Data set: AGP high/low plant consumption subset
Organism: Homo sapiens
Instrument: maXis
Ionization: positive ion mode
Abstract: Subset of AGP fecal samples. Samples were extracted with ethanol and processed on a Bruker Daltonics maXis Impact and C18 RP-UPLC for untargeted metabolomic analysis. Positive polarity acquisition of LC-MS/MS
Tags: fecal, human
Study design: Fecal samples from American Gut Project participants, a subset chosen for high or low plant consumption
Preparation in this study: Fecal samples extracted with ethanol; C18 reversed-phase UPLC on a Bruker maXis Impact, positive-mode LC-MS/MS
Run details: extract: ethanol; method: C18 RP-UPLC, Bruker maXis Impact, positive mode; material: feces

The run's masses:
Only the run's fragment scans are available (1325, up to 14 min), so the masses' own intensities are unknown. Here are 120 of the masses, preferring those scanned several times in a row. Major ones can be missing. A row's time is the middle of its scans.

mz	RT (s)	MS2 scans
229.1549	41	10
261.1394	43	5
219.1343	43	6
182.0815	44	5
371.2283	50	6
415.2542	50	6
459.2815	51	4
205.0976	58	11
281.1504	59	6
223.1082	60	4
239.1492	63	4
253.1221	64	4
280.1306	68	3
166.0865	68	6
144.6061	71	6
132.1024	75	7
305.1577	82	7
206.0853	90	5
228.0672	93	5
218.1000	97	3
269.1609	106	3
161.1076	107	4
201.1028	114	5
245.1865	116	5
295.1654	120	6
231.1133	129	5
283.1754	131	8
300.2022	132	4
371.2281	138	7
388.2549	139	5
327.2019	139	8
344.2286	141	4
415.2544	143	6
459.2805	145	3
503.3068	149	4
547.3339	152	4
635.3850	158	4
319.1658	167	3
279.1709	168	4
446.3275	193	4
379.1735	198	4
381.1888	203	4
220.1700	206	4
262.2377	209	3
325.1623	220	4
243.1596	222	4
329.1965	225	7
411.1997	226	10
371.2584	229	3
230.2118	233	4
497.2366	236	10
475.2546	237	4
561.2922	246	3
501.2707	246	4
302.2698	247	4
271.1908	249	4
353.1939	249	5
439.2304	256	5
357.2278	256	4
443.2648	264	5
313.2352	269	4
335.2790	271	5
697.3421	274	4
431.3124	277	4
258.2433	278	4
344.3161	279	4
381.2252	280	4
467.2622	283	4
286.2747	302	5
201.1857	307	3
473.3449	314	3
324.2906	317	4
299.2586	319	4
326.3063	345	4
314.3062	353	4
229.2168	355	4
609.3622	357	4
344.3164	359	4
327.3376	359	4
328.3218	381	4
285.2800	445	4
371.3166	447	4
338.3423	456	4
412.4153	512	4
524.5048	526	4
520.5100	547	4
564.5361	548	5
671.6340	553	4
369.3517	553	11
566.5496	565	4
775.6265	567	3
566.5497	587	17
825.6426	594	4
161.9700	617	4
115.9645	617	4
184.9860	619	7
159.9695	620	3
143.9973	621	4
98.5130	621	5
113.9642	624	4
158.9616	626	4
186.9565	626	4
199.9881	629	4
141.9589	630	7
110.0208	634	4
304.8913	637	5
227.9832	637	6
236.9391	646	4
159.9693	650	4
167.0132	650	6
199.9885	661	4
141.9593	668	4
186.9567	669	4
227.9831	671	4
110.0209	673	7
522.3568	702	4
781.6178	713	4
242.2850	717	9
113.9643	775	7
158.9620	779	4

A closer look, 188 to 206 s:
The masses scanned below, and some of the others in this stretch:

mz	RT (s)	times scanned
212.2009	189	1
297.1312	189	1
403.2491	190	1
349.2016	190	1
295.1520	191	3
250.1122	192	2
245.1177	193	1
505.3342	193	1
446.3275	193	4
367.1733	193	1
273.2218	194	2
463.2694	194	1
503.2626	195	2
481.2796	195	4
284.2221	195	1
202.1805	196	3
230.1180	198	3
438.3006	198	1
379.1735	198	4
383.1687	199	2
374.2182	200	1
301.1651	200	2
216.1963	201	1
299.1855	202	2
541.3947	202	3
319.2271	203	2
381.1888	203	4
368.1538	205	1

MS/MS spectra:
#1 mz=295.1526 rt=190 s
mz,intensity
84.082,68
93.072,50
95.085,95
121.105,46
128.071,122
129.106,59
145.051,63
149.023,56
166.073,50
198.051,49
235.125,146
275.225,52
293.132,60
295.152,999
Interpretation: Low-mass fragments fit 145.051 C7H5N4+, 95.085 C7H11+. No confident formula. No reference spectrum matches.

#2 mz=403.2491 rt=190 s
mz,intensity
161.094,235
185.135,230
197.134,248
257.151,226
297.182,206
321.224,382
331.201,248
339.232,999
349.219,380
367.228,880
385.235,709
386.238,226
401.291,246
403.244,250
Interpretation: Losses from the precursor: 2 H2O to 367.228, 3 H2O to 349.219. Ion formula C24H35O5+; adduct and structure open.

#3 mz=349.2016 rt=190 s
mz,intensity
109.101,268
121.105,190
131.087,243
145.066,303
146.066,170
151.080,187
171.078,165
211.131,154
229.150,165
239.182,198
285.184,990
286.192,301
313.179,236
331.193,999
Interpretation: Low-mass fragments fit 109.101 C8H13+. No confident formula. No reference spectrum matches.

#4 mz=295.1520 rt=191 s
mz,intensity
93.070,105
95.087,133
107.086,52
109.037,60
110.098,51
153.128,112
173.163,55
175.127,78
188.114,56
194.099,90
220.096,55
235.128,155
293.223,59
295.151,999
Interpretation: Ion formula C14H24NaO5+; adduct and structure open. This scan alone may not settle the call.

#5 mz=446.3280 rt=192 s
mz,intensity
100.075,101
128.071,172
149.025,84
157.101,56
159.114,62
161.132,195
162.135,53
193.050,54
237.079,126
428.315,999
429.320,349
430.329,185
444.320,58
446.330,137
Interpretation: Low-mass fragments fit 157.101 C12H13+, 128.071 C6H10NO2+. No confident formula. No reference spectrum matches.

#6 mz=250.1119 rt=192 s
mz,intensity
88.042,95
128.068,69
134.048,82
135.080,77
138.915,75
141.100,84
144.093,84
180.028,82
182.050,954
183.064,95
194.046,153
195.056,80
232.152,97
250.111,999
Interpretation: Losses from the precursor: C5H8 to 182.050. No confident formula. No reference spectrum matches.

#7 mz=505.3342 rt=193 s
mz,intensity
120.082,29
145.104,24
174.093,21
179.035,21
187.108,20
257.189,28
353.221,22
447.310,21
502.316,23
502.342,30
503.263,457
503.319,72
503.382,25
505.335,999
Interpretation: Ion formula C24H50NaO9+; adduct and structure open. Another ion of the same compound would help confirm this.

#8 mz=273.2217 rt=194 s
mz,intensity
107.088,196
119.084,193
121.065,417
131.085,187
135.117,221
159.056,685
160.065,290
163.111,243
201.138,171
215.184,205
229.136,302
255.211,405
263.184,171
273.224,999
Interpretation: Losses from the precursor: H2O to 255.211. Low-mass fragments fit 135.117 C10H15+, 131.085 C10H11+. No confident formula. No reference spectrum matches.

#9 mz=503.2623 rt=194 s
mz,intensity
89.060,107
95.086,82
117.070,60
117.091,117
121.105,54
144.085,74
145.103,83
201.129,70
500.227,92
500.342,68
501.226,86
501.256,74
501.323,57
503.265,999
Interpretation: Ion formula probably C26H40NaO8+.

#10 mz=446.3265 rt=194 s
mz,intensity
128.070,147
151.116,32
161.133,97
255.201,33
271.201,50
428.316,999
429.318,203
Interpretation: Losses from the precursor: H2O to 428.316. Low-mass fragments fit 161.133 C12H17+. Tentative formulas, best first: C27H44NO4+ 0.96. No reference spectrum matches.

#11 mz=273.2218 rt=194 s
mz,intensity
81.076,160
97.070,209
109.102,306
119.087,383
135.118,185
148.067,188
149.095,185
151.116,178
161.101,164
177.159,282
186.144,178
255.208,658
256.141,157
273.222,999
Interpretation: Ion formula probably C19H29O+. Some main peaks are unassigned, so the spectrum may be mixed.

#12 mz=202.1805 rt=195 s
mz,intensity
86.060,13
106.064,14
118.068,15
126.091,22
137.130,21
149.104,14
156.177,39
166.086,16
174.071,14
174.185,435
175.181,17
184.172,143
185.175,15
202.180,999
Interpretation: Losses from the precursor: CO to 174.185. Ion C11H24NO2+, likely [M+H]+ of C11H23NO2; structure open. This scan alone may not settle the call. Confidence 0.84.

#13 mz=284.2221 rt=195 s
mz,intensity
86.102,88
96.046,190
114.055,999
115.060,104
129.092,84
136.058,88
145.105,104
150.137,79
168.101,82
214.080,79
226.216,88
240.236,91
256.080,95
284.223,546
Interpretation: Ion formula probably C16H30NO3+. Confidence 0.85.

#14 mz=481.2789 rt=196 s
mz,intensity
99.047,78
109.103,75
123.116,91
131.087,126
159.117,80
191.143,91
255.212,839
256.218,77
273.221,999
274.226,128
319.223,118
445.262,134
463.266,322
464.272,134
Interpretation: Low-mass fragments fit 159.117 C12H15+. No confident formula. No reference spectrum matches.

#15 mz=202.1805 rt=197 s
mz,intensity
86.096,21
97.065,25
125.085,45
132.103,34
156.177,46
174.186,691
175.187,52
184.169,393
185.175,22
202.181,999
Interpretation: Losses from the precursor: H2O to 184.169, CO to 174.186. Ion C11H24NO2+, likely [M+H]+ of C11H23NO2; structure open. This scan alone may not settle the call. Confidence 0.84.

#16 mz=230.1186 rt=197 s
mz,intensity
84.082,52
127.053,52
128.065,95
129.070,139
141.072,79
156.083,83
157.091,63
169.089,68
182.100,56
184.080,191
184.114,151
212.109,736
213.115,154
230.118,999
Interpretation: Losses from the precursor: H2O to 212.109, CH2O2 to 184.114. Ion formula C14H16NO2+; adduct and structure open. This scan alone may not settle the call.

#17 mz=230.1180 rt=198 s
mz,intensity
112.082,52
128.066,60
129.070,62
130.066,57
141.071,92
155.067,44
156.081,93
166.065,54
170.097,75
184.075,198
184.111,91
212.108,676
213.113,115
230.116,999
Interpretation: Losses from the precursor: H2O to 212.108, CH2O2 to 184.111, C2H4O2 to 170.097. Low-mass fragments fit 170.097 C12H12N+, 156.081 C11H10N+, 141.071 C11H9+, 129.070 C10H9+. Tentative formulas, best first: C14H16NO2+ 0.94. If right, neutral C14H15NO2, [M+H]+. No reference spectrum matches.

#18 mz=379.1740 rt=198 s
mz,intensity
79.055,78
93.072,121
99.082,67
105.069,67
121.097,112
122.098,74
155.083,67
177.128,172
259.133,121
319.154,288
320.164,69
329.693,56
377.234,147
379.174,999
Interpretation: Losses from the precursor: C2H4O2 to 319.154. Ion formula C18H28NaO7+; adduct and structure open. This scan alone may not settle the call.

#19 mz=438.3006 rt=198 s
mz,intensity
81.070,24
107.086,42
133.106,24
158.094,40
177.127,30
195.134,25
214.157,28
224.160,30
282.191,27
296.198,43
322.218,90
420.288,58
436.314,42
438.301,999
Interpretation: Ion formula probably C28H40NO3+.

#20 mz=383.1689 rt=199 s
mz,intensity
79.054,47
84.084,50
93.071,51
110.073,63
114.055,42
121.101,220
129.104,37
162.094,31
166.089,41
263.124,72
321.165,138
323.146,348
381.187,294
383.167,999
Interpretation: Ion formula C17H28NaO8+; adduct and structure open. This scan alone may not settle the call.

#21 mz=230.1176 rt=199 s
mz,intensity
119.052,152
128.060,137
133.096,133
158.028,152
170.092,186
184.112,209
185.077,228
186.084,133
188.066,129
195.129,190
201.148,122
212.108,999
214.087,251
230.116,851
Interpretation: Losses from the precursor: H2O to 212.108, CH2O2 to 184.112. Tentative formulas, best first: C14H16NO2+ 0.61. If right, neutral C14H15NO2, [M+H]+. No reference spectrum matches.

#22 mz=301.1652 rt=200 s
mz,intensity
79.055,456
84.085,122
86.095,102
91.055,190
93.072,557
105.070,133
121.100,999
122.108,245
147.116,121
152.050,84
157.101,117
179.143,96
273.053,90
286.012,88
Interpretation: Low-mass fragments fit 152.050 C11H6N+, 105.070 C8H9+, 91.055 C7H7+, 79.055 C6H7+. Often a marker: 91.055 (benzyl or tropylium); isomers are possible. No confident formula. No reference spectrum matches.

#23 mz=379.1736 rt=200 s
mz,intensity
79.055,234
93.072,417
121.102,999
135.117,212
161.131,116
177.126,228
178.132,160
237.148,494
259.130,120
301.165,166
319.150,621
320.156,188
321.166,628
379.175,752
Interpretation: Ion formula probably C18H28NaO7+. This scan alone may not settle the call.

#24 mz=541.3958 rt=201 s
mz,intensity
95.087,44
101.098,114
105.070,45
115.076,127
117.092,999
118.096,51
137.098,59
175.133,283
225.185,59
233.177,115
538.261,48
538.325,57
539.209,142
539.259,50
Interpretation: [M+H]+ of C27H56O10, probably PPG (9), CC(O)COC(C)COC(C)COC(C)COC(C)COC(C)COC(C)COC(C)COC(C)CO. Confidence 0.85.
Candidates for C27H56O10 [M+H]+, with the chance of each: PPG (9), CC(O)COC(C)COC(C)COC(C)COC(C)COC(C)COC(C)COC(C)COC(C)CO, p=85% | other, p=15%

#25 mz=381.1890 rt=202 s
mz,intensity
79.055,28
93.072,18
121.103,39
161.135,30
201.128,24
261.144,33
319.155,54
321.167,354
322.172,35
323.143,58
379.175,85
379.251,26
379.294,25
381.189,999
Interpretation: Losses from the precursor: C2H4O2 to 321.167. Ion C18H30NaO7+, likely [M+Na]+ of C18H30O7; structure open. This scan alone may not settle the call. Confidence 0.93.

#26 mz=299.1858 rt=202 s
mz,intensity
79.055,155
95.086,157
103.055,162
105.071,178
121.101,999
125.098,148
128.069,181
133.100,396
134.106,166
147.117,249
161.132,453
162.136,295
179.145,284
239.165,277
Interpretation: Losses from the precursor: C2H4O2 to 239.165. Ion formula probably C16H27O5+. Confidence 0.83.
Candidates for C16H26O5 [M+H]+, with the chance of each: COC1OC(OC(C)=O)C23OCCC2C(C)CCC3C1C, p=35% | CC(=O)OCCCC(=O)C1(C)CC(OC(C)=O)CC1(C)C, p=6% | CCCC(=O)C=CC(C)C(OC(C)=O)C(C)(C)C(=O)OC, p=5% | other, p=54%

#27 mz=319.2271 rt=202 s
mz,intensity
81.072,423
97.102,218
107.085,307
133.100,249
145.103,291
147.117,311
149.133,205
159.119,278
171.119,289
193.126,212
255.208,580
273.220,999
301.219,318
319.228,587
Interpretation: Ion formula C20H31O3+; adduct and structure open.

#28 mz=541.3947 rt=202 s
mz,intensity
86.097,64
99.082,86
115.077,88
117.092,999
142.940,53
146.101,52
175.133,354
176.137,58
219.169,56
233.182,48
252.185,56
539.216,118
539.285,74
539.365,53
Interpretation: [M+H]+ of C27H56O10, probably PPG (9), CC(O)COC(C)COC(C)COC(C)COC(C)COC(C)COC(C)COC(C)COC(C)CO. Confidence 0.85.
Candidates for C27H56O10 [M+H]+, with the chance of each: PPG (9), CC(O)COC(C)COC(C)COC(C)COC(C)COC(C)COC(C)COC(C)COC(C)CO, p=85% | other, p=15%

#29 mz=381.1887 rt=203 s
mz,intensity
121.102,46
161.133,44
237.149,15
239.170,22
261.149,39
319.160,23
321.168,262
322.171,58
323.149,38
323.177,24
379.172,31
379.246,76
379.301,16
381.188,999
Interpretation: Losses from the precursor: C2H4O2 to 321.168. Ion formula probably C18H30NaO7+. Confidence 0.88.

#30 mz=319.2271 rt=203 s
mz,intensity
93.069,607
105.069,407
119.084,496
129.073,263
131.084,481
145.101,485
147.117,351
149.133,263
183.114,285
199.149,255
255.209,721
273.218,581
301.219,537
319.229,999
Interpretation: Ion formula C20H31O3+; adduct and structure open.

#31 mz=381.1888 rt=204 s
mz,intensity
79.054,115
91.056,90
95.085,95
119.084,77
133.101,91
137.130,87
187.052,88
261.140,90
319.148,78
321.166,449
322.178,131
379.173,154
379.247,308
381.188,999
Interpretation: Low-mass fragments fit 133.101 C10H13+, 95.085 C7H11+, 79.054 C6H7+. No confident formula. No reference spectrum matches.

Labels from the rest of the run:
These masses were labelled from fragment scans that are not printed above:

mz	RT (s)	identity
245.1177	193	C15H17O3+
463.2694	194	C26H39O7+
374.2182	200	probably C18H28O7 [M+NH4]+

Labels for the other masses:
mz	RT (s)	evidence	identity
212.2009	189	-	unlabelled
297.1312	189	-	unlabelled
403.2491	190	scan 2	probably C24H35O5+
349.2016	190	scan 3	unlabelled
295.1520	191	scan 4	probably C14H24NaO5+
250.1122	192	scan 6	unlabelled
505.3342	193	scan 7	probably C24H50NaO9+
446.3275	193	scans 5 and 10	unlabelled
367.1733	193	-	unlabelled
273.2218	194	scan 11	tentatively C19H29O+ (the spectrum may be mixed)
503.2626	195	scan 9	tentatively C26H40NaO8+
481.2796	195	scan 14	unlabelled
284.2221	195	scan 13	tentatively C16H30NO3+
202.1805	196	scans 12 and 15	probably C11H23NO2 [M+H]+
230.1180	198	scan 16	probably C14H16NO2+
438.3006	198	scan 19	tentatively C28H40NO3+
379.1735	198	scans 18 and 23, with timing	probably [M+Na]+ of the molecule that gives 374.2182 (C18H28O7)
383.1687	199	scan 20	probably C17H28NaO8+
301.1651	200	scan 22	unlabelled
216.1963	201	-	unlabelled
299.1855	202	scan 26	tentatively C16H27O5+
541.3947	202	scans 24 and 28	likely PPG (9), C27H56O10 [M+H]+, usually a lab contaminant
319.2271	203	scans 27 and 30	probably C20H31O3+
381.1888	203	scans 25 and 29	probably C18H30O7 [M+Na]+
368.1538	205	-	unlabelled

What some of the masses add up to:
- At 200 s, 2 masses probably come from one molecule, C18H28O7: 374.2182 [M+NH4]+ and 379.1735 [M+Na]+.